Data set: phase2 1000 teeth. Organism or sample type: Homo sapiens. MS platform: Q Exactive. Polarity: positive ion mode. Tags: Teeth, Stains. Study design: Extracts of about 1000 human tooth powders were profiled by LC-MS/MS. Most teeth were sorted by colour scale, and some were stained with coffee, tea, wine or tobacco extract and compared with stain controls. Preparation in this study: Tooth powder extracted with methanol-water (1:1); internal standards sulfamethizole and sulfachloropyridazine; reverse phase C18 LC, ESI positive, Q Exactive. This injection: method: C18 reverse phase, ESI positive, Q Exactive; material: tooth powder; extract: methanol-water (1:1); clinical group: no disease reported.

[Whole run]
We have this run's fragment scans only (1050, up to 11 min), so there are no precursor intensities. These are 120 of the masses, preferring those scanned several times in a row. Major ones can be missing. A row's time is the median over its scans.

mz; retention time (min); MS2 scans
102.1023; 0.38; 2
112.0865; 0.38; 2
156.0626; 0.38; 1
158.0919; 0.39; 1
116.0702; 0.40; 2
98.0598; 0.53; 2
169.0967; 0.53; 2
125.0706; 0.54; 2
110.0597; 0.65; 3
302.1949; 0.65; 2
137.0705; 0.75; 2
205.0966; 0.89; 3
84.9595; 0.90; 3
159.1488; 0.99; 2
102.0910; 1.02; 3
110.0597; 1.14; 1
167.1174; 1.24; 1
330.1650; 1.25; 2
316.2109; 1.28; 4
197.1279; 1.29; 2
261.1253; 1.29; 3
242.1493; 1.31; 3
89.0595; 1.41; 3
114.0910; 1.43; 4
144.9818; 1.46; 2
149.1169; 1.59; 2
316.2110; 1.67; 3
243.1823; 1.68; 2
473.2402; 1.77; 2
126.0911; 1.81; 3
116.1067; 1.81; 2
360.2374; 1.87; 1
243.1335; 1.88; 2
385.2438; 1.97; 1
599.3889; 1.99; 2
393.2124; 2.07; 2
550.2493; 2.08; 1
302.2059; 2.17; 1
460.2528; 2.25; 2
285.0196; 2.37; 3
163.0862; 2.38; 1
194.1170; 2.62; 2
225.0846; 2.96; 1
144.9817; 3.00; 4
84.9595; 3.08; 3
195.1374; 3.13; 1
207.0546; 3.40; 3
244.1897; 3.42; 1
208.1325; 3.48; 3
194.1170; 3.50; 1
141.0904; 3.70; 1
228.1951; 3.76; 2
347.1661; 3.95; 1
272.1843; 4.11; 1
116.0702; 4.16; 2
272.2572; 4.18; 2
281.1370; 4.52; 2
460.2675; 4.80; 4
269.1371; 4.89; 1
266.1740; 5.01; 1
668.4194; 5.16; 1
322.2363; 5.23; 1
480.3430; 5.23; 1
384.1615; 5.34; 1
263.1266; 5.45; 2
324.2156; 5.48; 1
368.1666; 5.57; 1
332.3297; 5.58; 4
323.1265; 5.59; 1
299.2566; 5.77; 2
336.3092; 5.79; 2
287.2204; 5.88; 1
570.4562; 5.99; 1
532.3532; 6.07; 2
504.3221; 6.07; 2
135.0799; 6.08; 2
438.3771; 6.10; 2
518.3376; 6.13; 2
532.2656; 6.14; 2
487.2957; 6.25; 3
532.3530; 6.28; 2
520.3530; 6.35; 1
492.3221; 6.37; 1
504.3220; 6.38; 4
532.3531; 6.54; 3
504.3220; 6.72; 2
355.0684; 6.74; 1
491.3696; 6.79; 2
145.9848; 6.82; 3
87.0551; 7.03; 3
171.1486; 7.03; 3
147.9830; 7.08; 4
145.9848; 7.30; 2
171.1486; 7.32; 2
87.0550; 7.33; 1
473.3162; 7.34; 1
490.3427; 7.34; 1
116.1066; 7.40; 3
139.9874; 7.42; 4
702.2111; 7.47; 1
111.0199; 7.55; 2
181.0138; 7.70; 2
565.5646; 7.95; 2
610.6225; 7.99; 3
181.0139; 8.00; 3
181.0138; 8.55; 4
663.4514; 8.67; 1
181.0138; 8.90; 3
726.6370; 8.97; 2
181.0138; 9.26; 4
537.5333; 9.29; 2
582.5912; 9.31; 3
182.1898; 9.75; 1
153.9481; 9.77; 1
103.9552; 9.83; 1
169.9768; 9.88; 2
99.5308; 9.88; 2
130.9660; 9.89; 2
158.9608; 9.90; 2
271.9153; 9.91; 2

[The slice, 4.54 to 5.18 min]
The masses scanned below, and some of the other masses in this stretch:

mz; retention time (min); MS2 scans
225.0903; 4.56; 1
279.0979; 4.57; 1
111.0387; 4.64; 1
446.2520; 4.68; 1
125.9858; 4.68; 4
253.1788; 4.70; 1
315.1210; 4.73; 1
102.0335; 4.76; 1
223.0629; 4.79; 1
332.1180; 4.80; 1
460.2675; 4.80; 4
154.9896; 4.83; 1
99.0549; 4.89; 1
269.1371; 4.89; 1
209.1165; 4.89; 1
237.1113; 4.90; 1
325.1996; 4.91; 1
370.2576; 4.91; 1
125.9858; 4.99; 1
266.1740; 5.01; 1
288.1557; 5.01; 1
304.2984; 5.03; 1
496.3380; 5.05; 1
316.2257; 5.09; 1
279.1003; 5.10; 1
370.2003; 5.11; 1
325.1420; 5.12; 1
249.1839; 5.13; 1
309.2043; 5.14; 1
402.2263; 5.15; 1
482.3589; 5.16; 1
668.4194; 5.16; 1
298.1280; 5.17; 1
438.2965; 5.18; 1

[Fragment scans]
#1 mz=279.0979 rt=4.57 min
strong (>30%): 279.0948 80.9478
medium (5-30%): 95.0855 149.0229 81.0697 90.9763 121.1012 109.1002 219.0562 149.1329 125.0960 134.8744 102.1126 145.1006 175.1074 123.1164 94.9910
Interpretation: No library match. Formula: undetermined. Low-mass fragments fit 125.0960 C8H13O+, 121.1012 C9H13+, 109.1002 C8H13+, 95.0855 C7H11+, 81.0697 C6H9+.

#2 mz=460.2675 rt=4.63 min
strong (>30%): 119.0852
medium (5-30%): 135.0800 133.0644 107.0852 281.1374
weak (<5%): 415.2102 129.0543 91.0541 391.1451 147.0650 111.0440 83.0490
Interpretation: Tentatively N=C(N)c1ccc(OCCCC2CCN(CCCOc3ccc(C(=N)N)cc3)CC2)cc1 (C25H35N5O2, [M+Na]+). A better scan would help confirm this. (p = 0.60).
Possible structures for C25H35N5O2 [M+Na]+ (probability): 0.60 N=C(N)c1ccc(OCCCC2CCN(CCCOc3ccc(C(=N)N)cc3)CC2)cc1; 0.40 none of these

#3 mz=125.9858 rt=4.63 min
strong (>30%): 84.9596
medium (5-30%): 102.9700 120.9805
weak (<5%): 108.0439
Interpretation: Likely calcium adduct ion: CaC3H4NO2+. (p = 0.65)

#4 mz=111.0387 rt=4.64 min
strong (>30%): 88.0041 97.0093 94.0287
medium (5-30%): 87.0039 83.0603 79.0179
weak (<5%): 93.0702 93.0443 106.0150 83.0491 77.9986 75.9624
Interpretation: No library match. Formula: undetermined.

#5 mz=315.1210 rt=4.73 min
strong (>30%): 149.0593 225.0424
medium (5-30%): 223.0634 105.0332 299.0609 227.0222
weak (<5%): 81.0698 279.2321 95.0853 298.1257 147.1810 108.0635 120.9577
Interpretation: Fragments: 149.0593 C9H9O2+, 105.0332 C7H5O+. [M+H]+ of C18H18O5, probably Diethylene glycol dibenzoate, O=C(OCCOCCOC(=O)c1ccccc1)c1ccccc1. (p = 0.79).
Possible structures for C18H18O5 [M+H]+ (probability): 0.79 Diethylene glycol dibenzoate, O=C(OCCOCCOC(=O)c1ccccc1)c1ccccc1; 0.21 none of these

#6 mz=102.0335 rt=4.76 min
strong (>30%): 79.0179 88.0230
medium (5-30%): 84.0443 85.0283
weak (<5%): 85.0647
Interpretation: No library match. Formula: undetermined.

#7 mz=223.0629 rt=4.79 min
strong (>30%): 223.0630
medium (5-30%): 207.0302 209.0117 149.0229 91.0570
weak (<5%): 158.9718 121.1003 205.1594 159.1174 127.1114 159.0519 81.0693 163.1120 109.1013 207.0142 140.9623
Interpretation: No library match. Formula: undetermined. Low-mass fragments fit 81.0693 C6H9+.

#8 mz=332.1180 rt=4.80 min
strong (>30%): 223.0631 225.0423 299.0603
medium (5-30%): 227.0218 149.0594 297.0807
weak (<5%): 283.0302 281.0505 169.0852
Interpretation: Reads as siloxane background ion. (p = 0.95)

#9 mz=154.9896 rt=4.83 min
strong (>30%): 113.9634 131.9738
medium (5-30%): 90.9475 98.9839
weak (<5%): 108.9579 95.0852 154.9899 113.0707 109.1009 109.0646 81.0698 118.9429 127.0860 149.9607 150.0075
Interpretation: Reads as inorganic or metal-containing ion. (p = 0.80)

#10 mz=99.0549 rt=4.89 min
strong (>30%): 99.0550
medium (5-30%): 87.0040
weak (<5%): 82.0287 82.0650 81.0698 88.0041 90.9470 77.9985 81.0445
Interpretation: Assigned product ions: 82.0287 C4H4NO+, 81.0445 C4H5N2+. Likely formula C4H6N2O ([M+H]+, ion C4H7N2O+).

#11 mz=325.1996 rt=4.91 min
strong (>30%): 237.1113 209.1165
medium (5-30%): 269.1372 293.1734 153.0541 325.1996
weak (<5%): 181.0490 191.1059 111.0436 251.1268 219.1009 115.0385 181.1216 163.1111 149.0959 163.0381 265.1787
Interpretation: Assigned product ions: 237.1113 C13H17O4+, 209.1165 C12H17O3+. Likely formula C18H28O5 ([M+H]+, ion C18H29O5+). (p = 0.84)

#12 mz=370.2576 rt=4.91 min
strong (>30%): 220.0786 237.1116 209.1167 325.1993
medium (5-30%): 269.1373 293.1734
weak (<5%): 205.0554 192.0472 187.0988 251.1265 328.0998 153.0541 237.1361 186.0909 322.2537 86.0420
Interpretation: Ion formula C20H36NO5+; adduct and structure open. A better scan would help confirm this.

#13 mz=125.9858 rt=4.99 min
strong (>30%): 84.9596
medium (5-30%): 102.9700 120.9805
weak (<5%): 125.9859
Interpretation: Likely calcium adduct ion: CaC3H4NO2+. (p = 0.65)

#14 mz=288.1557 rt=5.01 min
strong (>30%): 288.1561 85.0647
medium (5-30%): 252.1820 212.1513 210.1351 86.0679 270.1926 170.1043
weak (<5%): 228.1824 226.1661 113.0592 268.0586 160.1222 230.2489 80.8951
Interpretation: Ion formula probably C15H23NNaO3+. A better scan would help confirm this.

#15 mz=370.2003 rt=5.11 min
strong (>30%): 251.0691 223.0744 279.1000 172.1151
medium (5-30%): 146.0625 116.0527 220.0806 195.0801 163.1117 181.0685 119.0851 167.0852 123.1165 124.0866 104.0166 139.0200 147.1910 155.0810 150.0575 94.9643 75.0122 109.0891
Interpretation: Ion formula probably C22H28NO4+. A better scan would help confirm this.

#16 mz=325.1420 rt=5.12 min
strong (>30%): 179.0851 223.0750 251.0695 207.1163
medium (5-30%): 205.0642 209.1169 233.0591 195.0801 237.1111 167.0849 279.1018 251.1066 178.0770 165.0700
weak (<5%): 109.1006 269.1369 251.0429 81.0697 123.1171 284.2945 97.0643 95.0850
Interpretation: Fragment formulas: 251.0695 C16H11O3+, 223.0750 C15H11O2+, 209.1169 C12H17O3+, 207.1163 C16H15+, 205.0642 C15H9O+, 179.0851 C14H11+. Likely formula C20H20O4 ([M+H]+, ion C20H21O4+). (p = 0.86).
Possible structures for C20H20O4 [M+H]+ (probability): 0.06 CCOC(=O)C1(C(=O)OCC)Cc2ccccc2-c2ccccc21 (in silico); 0.04 diethyl (E)-2,3-diphenylbut-2-enedioate, CCOC(=O)C(=C(C(=O)OCC)c1ccccc1)c1ccccc1; 0.03 CCOC(=O)C1c2ccccc2-c2ccccc2C1C(=O)OCC (in silico); 0.87 none of these

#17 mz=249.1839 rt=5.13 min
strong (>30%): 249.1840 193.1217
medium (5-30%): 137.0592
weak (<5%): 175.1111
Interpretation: Peaks explained: 193.1217 C12H17O2+, 137.0592 C8H9O2+. [M+H]+ of C16H24O2, probably 3',5'-Bis(tert-butyl)-4'-hydroxyacetophenone, CC(=O)c1cc(C(C)(C)C)c(O)c(C(C)(C)C)c1. (p = 0.86).
Possible structures for C16H24O2 [M+H]+ (probability): 0.86 3',5'-Bis(tert-butyl)-4'-hydroxyacetophenone, CC(=O)c1cc(C(C)(C)C)c(O)c(C(C)(C)C)c1; 0.04 1-(3,5-dibutyl-4-hydroxyphenyl)ethanone, CCCCc1cc(C(C)=O)cc(CCCC)c1O; 0.10 none of these

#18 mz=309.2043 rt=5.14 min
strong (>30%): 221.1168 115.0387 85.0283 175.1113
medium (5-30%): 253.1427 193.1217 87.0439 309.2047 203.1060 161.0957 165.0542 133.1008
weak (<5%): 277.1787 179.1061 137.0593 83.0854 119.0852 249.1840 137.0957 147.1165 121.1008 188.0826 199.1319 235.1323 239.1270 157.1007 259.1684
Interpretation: Fragment formulas: 221.1168 C13H17O3+, 115.0387 C5H7O3+, 85.0283 C4H5O2+. Likely formula C18H28O4 ([M+H]+, ion C18H29O4+). (p = 0.84)

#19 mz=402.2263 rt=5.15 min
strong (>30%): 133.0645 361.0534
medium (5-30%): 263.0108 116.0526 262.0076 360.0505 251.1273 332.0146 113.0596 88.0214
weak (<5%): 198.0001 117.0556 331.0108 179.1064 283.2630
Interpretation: Ion formula C23H32NO5+; adduct and structure open. A better scan would help confirm this. Much of the strong signal is not assigned to this ion.

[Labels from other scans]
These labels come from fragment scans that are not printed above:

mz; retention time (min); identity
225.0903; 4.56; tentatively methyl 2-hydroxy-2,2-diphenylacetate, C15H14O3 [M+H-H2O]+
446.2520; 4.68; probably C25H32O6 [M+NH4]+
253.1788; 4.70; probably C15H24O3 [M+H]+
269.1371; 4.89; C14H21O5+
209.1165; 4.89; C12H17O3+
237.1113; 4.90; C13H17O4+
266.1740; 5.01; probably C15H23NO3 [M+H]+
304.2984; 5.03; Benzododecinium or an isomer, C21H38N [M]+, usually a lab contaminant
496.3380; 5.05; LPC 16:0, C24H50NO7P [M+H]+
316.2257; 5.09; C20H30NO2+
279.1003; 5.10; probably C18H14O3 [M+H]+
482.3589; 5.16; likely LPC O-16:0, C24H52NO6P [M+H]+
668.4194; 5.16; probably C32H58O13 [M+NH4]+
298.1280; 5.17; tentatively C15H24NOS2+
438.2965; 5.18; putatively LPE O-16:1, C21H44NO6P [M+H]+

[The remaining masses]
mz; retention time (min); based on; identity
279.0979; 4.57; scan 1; unassigned
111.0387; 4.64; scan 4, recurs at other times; unassigned (perhaps background, or a peak's tail)
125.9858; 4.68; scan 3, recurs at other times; probably a calcium adduct ion (perhaps background, or a peak's tail)
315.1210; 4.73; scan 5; likely Diethylene glycol dibenzoate, C18H18O5 [M+H]+, usually a lab contaminant
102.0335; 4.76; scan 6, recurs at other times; unassigned (perhaps background, or a peak's tail)
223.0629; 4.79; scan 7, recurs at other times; unassigned (perhaps background, or a peak's tail)
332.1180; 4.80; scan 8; probably a siloxane background ion
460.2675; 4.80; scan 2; tentatively N=C(N)c1ccc(OCCCC2CCN(CCCOc3ccc(C(=N)N)cc3)CC2)cc1, C25H35N5O2 [M+Na]+
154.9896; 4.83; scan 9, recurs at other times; probably an inorganic or metal-containing ion (perhaps background, or a peak's tail)
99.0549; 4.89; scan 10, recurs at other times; probably C4H6N2O [M+H]+ (perhaps background, or a peak's tail)
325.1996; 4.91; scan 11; probably C18H28O5 [M+H]+
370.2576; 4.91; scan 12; probably C20H36NO5+
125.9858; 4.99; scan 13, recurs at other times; probably a calcium adduct ion (perhaps background, or a peak's tail)
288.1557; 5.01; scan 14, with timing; probably [M+Na]+ of the molecule that gives 266.1740 (C15H23NO3)
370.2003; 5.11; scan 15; tentatively C22H28NO4+
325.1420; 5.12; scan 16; probably C20H20O4 [M+H]+
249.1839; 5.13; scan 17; likely 3',5'-Bis(tert-butyl)-4'-hydroxyacetophenone, C16H24O2 [M+H]+, usually a lab contaminant
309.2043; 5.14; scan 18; probably C18H28O4 [M+H]+
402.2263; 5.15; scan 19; probably C23H32NO5+ (the spectrum may be mixed)

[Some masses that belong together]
- At 5.01 min, 2 masses probably come from one molecule, C15H23NO3: 266.1740 [M+H]+ and 288.1557 [M+Na]+.